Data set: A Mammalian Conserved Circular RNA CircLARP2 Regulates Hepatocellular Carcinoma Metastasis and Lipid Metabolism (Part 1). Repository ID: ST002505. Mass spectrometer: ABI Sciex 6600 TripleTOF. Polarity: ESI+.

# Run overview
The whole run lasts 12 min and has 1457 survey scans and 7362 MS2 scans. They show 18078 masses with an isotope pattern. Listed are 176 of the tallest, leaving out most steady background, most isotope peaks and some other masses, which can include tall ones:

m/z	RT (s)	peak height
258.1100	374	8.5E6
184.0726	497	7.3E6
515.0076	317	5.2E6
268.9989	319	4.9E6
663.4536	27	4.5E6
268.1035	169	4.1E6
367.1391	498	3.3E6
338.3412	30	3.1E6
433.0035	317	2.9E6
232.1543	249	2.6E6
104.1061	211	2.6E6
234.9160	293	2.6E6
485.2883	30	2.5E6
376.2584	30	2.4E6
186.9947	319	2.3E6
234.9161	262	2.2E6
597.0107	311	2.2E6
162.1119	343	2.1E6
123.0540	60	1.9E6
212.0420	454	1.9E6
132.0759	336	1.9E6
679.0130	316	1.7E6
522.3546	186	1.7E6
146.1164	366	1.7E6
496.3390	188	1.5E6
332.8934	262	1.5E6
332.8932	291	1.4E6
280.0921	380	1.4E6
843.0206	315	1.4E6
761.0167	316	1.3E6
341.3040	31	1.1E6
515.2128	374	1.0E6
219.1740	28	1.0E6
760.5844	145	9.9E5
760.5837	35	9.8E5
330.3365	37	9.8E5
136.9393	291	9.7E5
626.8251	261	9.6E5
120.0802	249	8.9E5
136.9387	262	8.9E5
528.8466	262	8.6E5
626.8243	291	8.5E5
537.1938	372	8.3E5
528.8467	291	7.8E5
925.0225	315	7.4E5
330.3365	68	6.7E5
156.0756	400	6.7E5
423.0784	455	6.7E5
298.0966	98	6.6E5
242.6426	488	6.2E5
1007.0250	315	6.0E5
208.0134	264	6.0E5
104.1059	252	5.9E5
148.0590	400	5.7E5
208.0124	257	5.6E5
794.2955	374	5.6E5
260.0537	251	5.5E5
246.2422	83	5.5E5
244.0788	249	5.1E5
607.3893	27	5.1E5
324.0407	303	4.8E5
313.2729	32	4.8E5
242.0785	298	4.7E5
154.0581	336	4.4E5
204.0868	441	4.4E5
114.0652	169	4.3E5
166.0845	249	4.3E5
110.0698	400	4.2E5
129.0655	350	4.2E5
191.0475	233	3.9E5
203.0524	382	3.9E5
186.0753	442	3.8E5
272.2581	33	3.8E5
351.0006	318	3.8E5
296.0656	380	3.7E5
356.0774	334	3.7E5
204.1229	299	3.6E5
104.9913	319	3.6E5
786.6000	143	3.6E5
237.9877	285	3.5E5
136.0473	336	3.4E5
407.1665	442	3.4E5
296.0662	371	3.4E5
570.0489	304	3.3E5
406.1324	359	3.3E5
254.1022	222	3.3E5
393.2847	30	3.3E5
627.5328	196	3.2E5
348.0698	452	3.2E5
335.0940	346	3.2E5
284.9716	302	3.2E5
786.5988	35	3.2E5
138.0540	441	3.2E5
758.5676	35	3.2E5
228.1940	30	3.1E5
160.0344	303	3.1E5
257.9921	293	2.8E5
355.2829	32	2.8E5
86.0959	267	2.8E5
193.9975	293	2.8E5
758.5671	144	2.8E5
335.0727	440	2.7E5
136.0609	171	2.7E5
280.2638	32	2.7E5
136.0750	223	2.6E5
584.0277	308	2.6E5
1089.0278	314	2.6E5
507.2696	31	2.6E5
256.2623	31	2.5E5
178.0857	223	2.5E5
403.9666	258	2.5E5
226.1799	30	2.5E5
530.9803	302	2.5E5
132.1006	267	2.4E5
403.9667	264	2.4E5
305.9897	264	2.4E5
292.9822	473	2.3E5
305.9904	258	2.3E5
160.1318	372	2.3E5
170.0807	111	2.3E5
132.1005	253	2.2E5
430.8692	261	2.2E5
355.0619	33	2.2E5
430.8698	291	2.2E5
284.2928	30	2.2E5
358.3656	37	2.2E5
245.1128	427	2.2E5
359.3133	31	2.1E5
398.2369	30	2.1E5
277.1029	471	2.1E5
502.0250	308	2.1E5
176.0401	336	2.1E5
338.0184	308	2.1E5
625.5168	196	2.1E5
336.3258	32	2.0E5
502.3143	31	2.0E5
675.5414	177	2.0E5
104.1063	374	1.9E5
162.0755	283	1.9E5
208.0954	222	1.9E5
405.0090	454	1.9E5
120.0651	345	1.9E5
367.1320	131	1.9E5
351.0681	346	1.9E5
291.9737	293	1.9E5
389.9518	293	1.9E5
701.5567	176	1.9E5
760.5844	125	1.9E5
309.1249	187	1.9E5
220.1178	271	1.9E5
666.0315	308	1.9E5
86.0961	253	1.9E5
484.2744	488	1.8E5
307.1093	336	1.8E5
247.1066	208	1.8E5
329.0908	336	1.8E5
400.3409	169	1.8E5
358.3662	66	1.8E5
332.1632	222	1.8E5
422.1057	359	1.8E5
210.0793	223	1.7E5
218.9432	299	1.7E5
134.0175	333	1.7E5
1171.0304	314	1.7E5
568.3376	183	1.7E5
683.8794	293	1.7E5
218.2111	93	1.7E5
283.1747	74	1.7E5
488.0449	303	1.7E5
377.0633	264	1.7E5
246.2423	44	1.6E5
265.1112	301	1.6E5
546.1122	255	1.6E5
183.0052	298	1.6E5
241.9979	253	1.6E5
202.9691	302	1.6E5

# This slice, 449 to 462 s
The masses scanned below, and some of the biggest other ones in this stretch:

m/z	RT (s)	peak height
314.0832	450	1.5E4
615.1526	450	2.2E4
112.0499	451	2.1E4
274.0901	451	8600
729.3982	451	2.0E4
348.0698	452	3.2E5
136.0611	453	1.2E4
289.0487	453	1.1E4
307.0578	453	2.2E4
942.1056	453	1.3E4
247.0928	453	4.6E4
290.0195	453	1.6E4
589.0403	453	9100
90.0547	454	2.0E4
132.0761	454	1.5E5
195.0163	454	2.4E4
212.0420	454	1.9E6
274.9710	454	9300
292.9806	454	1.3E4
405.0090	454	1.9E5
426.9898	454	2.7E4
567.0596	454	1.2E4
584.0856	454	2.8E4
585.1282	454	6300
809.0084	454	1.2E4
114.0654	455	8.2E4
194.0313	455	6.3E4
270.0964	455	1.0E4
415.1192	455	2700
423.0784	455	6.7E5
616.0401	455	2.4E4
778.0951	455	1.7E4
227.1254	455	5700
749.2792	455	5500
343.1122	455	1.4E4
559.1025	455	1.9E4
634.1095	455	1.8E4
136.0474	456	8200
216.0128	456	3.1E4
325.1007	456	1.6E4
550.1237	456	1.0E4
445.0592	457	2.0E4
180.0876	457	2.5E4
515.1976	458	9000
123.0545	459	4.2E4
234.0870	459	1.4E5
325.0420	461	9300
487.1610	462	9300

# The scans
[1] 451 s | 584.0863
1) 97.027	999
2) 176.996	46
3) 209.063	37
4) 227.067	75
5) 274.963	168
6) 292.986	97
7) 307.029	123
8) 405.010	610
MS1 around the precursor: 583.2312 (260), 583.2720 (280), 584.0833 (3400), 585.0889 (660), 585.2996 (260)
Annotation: Uridine diphosphate glucose, C15H24N2O17P2, [M+NH4]+, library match (level 2). SMILES O=c1ccn(C2OC(COP(=O)(O)OP(=O)(O)OC3OC(CO)C(O)C(O)C3O)C(O)C2O)c(=O)[nH]1 Regioisomers cannot be ruled out by MS2. Class: Pyrimidine nucleotides.

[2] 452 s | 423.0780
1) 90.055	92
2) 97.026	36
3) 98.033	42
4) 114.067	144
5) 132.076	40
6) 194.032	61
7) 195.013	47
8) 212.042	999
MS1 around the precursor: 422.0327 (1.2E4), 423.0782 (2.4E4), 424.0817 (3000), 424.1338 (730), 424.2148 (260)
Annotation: Composition C8H21N6O10P2+; not identified further. Estimated probability 1.00. Likely class: Carboxylic acids and derivatives.
Fragment ions: m/z 132.076 C4H10N3O2+; m/z 90.055 C3H8NO2+

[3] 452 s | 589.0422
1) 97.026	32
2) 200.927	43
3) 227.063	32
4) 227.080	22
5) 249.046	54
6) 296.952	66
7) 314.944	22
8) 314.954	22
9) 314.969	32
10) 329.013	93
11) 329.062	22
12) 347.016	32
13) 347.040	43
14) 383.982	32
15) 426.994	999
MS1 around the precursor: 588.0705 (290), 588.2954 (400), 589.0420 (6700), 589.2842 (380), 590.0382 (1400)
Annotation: Comes out with scan 1, and the two masses fit one molecule, C15H24N2O17P2, as [M+NH4]+ there and [M+Na]+ here. [M+Na]+, C15H24N2O17P2, O(CC1OC(n2ccc(=O)[nH]c2=O)C(O)C1O)P(=O)(O)OP(=O)(O)OC1OC(CO)C(O)C(O)C1O, Uridine diphosphate glucose [level 2] Stereochemistry is not determined. Compound class: Nucleosides, nucleotides, and analogues / Pyrimidine nucleotides.

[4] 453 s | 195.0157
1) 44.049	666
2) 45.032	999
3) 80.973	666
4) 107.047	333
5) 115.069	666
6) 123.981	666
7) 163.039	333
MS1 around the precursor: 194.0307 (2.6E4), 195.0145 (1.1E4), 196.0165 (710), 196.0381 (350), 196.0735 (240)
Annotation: Composition C4H8N2O5P+; not identified further. This ion alone may not settle the call. Estimated probability 0.98.
Fragment ions: m/z 123.981 CH3NO4P+ loss of C3H5NO; m/z 80.973 H2O3P+; m/z 45.032 C2H5O+; m/z 44.049 C2H6N+

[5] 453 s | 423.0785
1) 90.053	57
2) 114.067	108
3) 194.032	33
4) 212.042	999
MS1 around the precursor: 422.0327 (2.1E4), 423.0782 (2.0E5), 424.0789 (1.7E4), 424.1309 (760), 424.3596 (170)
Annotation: Composition C8H21N6O10P2+; not identified further. Estimated probability 1.00. Likely class: Carboxylic acids and derivatives.

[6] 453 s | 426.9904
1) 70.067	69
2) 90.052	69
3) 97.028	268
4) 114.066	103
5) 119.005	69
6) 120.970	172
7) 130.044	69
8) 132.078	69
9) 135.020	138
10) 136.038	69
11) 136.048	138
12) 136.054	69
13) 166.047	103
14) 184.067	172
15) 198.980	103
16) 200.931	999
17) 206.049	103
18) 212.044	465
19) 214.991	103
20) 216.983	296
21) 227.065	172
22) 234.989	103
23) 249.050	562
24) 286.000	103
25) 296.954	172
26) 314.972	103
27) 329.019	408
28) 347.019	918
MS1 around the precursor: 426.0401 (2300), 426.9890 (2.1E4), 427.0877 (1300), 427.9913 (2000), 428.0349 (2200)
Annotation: Tentative: Uridine 5'-diphosphate (C9H14N2O12P2, [M+Na]+), [nH]1c(=O)ccn(C2OC(COP(=O)(O)OP(=O)(O)O)C(O)C2O)c1=O, or a close isomer.
Fragment ions: m/z 166.047 C6H9NNaO3+; m/z 97.028 C5H5O2+

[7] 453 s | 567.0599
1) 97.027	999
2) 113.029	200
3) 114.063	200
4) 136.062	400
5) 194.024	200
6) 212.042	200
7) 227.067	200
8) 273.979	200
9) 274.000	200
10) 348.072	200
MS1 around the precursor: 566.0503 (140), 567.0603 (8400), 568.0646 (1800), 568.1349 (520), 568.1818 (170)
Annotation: [M+H]+ of C15H24N2O17P2; a weak lead is Uridine diphosphate glucose, O=c1nc(O)ccn1C1OC(COP(=O)(O)OP(=O)(O)OC2OC(CO)C(O)C(O)C2O)C(O)C1O or something close to it. Estimated probability 0.56. Likely class: Pyrimidine nucleotides.
Fragment ions: m/z 97.027 C5H5O2+

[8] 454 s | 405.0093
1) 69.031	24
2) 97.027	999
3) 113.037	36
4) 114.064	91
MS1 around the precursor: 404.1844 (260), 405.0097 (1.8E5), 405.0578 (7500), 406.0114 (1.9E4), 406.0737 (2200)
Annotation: Appears at about the same time as scan 6, and the two masses fit one molecule, C9H14N2O12P2, as [M+Na]+ there and [M+H]+ here. Neutral formula C9H14N2O12P2 ([M+H]+); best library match Uridine 5'-diphosphate, SMILES O=c1ccn(C2OC(COP(=O)(O)OP(=O)(O)O)C(O)C2O)c(=O)[nH]1. Compound class: Pyrimidine nucleotides.
Fragment ions: m/z 97.027 C5H5O2+

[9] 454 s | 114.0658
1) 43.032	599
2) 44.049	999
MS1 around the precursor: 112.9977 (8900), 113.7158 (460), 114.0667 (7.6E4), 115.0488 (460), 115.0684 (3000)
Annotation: Likely Creatine, CN(CC(=O)O)C(=N)N (C4H9N3O2, [M+H-H2O]+). Estimated probability 0.81. Likely class: Carboxylic acids and derivatives. This ion alone may not settle the call.
Fragment ions: m/z 44.049 C2H6N+ loss of C2H2N2O

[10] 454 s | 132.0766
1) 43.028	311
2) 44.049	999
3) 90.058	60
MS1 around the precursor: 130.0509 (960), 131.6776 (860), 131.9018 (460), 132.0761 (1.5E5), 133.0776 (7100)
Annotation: [M+H]+ of C4H9N3O2; probably Creatine, CN(CC(=O)O)C(=N)N or a near isomer. Estimated probability 0.74.
Chance of each structure for C4H9N3O2 [M+H]+: Creatine, CN(CC(=O)O)C(=N)N 0.45; none of these 0.55
Fragment ions: m/z 44.049 C2H6N+ loss of C2H4N2O2

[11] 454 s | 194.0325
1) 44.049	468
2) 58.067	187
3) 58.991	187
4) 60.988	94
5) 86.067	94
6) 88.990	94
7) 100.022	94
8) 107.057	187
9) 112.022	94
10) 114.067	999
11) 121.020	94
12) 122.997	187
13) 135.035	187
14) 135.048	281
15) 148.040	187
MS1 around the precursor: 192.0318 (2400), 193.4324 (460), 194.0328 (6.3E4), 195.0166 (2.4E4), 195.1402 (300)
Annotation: Composition C4H9N3O4P+; not identified further. Estimated probability 0.93.
Fragment ions: m/z 114.067 C4H8N3O+ loss of HPO3; m/z 58.067 C3H8N+; m/z 44.049 C2H6N+

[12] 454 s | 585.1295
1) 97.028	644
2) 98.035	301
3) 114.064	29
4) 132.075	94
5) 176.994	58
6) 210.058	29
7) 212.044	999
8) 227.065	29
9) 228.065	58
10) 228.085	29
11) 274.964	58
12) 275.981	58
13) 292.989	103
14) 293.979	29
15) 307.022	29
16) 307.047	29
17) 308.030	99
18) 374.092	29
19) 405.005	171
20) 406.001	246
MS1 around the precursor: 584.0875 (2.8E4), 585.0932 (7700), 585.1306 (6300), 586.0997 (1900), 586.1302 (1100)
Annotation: No confident match or formula. The spectrum may be mixed.

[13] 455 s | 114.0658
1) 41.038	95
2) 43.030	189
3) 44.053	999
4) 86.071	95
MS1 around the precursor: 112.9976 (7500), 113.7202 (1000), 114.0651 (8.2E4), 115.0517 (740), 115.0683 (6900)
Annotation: Composition C4H8N3O+; not identified further. May be an in-source fragment. Some main peaks are unassigned, so the spectrum may be mixed.

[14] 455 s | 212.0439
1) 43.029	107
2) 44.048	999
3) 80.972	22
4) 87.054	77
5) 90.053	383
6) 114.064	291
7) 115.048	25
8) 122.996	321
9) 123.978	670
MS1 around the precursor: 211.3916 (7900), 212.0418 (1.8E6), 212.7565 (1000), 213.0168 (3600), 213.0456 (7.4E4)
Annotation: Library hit: Phosphocreatine; C4H10N3O5P; [M+H]+; CN(CC(=O)O)C(=N)NP(=O)(O)O. No standard was run, so an isomer is possible. Belongs to Organic acids and derivatives / Carboxylic acids and derivatives.
Fragment ions: m/z 123.978 CH3NO4P+ loss of C3H8N2O; m/z 90.053 C3H8NO2+; m/z 87.054 C3H7N2O+; m/z 44.048 C2H6N+

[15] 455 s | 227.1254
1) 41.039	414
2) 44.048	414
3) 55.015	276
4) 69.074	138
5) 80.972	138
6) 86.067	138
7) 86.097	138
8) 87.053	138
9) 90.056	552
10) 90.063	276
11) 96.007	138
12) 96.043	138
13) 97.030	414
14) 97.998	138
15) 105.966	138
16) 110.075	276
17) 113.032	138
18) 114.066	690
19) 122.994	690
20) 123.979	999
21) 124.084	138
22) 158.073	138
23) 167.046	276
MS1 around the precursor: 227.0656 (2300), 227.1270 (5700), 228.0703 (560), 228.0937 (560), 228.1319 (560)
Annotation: Ion formula probably C8H15N6O2+. This ion alone may not settle the call. Some main peaks are unassigned, so the spectrum may be mixed.

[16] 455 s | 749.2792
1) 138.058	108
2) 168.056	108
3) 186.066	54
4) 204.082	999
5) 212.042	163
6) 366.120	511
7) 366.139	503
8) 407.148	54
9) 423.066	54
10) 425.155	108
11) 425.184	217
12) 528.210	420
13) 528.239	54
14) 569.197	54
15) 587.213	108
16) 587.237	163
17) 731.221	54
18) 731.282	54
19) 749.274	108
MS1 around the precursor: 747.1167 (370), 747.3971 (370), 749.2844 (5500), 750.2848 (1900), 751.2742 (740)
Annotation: Likely formula C28H48N2O21 ([M+H]+, ion C28H49N2O21+). Estimated probability 0.71.
Chance of each structure for C28H48N2O21 [M+H]+: beta-Galp-(1->3)-[beta-Galp-(1->4)-GlcpNAc-(1->6)]-GalpNAc, CC(=O)NC1C(OCC2OC(O)C(NC(C)=O)C(OC3OC(CO)C(O)C(O)C3O)C2O)OC(CO)C(OC2OC(CO)C(O)C(O)C2O)C1O 0.10; CC(=O)NC1C(OC2C(O)C(CO)OC(OCC3OC(O)C(NC(C)=O)C(OC4OC(CO)C(O)C(O)C4O)C3O)C2O)OC(CO)C(O)C1O 0.06; CC(=O)NC1C(OC2C(CO)OC(OC3C(O)C(CO)OC(OC4C(CO)OC(O)C(O)C4O)C3NC(C)=O)C(O)C2O)OC(CO)C(O)C1O 0.05; CC(=O)NC1C(OC2C(CO)OC(OC3C(CO)OC(OCC4OC(O)C(O)C(O)C4O)C(O)C3O)C(NC(C)=O)C2O)OC(CO)C(O)C1O 0.04; CC(=O)NC1C(OC2C(O)C(CO)OC(OC3C(O)C(CO)OC(OC4C(CO)OC(O)C(O)C4O)C3O)C2NC(C)=O)OC(CO)C(O)C1O 0.03; none of these 0.72
Fragment ions: m/z 749.274 C28H49N2O21+ (precursor); m/z 528.239 C25H38NO11+; m/z 528.210 C17H38NO17+; m/z 366.139 C14H24NO10+; m/z 366.120 C17H20NO8+; m/z 204.082 C15H10N+

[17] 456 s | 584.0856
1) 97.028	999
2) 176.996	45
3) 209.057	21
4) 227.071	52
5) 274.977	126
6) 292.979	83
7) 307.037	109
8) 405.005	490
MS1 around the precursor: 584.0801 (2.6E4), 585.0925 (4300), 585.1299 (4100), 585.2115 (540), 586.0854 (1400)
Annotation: Level 2: Uridine diphosphate glucose | C15H24N2O17P2 | [M+NH4]+ | O=c1ccn(C2OC(COP(=O)(O)OP(=O)(O)OC3OC(CO)C(O)C(O)C3O)C(O)C2O)c(=O)[nH]1 Regioisomers cannot be ruled out by MS2.
Fragment ions: m/z 97.028 C5H5O2+

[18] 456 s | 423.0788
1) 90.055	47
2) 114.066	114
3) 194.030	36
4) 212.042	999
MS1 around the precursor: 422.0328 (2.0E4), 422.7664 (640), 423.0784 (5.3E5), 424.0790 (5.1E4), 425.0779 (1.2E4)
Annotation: Comes out with scan 14, and together they fit one molecule, C4H10N3O5P, as [M+H]+ there and [2M+H]+ here. So this ion is probably C8H21N6O10P2+.
Fragment ions: m/z 114.066 C4H8N3O+; m/z 90.055 C3H8NO2+

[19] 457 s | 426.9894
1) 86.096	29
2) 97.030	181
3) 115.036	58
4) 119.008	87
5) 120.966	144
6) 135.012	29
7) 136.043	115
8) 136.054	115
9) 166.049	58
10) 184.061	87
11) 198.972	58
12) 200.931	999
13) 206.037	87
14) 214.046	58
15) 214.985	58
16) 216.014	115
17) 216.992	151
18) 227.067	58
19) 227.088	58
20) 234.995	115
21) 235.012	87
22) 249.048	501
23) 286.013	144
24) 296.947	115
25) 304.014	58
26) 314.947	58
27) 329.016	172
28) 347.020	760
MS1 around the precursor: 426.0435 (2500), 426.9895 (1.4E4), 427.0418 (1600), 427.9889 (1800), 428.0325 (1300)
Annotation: Elutes with scan 8, and together they fit one molecule, C9H14N2O12P2, as [M+H]+ there and [M+Na]+ here. Neutral formula C9H14N2O12P2 ([M+Na]+); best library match Uridine 5'-diphosphate, SMILES O=c1ccn(C2OC(COP(=O)(O)OP(=O)(O)O)C(O)C2O)c(=O)[nH]1.
Fragment ions: m/z 329.016 C9H11N2NaO8P+ loss of H3PO4; m/z 227.067 C9H11N2O5+; m/z 184.061 C8H10NO4+; m/z 166.049 C8H8NO3+; m/z 119.008 C2H3N2O4+; m/z 115.036 C3H8NaO3+; m/z 97.030 C5H5O2+

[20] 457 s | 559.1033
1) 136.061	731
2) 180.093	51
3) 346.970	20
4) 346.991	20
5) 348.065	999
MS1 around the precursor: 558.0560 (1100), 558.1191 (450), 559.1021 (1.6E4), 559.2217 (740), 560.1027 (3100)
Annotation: Candidate ion formulas, none certain: C18H25N4NaO13P+ 0.17.

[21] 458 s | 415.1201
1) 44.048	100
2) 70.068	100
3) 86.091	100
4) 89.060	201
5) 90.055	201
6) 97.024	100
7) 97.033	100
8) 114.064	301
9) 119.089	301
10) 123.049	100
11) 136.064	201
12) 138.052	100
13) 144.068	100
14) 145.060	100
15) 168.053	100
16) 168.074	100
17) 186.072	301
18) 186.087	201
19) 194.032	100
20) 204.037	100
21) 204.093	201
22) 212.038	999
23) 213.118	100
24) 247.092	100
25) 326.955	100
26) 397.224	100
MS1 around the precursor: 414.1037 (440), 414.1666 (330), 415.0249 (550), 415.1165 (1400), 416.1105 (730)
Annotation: By mass alone: 145.060 C5H9N2O3+, 90.055 C3H8NO2+, 89.060 C4H9O2+. Commonly read as 89.060 (polyethylene glycol unit), though other structures fit.

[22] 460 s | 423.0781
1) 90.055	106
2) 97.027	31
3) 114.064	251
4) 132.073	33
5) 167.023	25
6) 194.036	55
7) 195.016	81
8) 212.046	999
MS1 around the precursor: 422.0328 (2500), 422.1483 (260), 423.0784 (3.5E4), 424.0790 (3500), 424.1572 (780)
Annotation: Appears at about the same time as scan 14, and together they fit one molecule, C4H10N3O5P, as [M+H]+ there and [2M+H]+ here. The ion is then C8H21N6O10P2+.
Fragment ions: m/z 90.055 C3H8NO2+

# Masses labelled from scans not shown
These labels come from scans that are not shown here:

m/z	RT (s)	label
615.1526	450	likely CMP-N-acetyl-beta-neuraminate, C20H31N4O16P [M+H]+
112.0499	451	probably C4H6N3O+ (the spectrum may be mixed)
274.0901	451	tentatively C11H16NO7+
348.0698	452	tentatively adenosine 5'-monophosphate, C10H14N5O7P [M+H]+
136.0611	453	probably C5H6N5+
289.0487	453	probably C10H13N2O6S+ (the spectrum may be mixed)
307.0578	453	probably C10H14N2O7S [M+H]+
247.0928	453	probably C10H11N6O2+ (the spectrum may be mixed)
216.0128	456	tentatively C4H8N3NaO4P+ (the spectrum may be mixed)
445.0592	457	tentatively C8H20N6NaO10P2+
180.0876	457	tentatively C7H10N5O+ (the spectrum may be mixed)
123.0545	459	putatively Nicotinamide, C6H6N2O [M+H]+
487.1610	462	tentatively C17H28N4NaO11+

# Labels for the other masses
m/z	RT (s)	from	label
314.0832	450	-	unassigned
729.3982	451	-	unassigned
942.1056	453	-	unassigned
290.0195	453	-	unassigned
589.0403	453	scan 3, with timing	probably [M+Na]+ of the molecule that gives 584.0856 (putatively Uridine diphosphate glucose or an isomer)
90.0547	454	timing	probably an in-source fragment of the molecule that gives 212.0420 (putatively Phosphocreatine)
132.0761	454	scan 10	likely Creatine or an isomer, C4H9N3O2 [M+H]+
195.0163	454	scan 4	probably C4H8N2O5P+
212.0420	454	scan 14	putatively Phosphocreatine, C4H10N3O5P [M+H]+
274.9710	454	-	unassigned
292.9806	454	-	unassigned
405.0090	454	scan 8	putatively Uridine 5'-diphosphate, C9H14N2O12P2 [M+H]+
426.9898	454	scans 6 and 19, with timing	probably [M+Na]+ of the molecule that gives 405.0090 (putatively Uridine 5'-diphosphate)
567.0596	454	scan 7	tentatively Uridine diphosphate glucose or an isomer, C15H24N2O17P2 [M+H]+
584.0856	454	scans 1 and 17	putatively Uridine diphosphate glucose or an isomer, C15H24N2O17P2 [M+NH4]+
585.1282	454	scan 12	unassigned
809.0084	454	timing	probably [2M+H]+ of the molecule that gives 405.0090 (putatively Uridine 5'-diphosphate)
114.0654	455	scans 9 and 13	likely Creatine, C4H9N3O2 [M+H-H2O]+
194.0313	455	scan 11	C4H9N3O4P+
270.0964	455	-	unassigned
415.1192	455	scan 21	unassigned
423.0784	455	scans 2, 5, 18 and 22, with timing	probably [2M+H]+ of the molecule that gives 212.0420 (putatively Phosphocreatine)
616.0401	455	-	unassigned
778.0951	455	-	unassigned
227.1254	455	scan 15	tentatively C8H15N6O2+ (the spectrum may be mixed)
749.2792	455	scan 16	probably C28H48N2O21 [M+H]+
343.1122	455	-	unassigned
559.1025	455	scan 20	unassigned
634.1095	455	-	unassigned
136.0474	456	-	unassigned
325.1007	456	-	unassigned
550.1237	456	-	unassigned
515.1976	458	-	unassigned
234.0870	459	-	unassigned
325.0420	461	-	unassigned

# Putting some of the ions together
- At 454 s, 3 masses probably come from one molecule, putatively Phosphocreatine (C4H10N3O5P): 212.0420 [M+H]+, 423.0784 [2M+H]+ and 90.0547 fragment.
- At 454 s, 3 masses probably come from one molecule, putatively Uridine 5'-diphosphate (C9H14N2O12P2): 405.0090 [M+H]+, 426.9898 [M+Na]+ and 809.0084 [2M+H]+.
- At 454 s, 2 masses probably come from one molecule, putatively Uridine diphosphate glucose or an isomer (C15H24N2O17P2): 584.0856 [M+NH4]+ and 589.0403 [M+Na]+.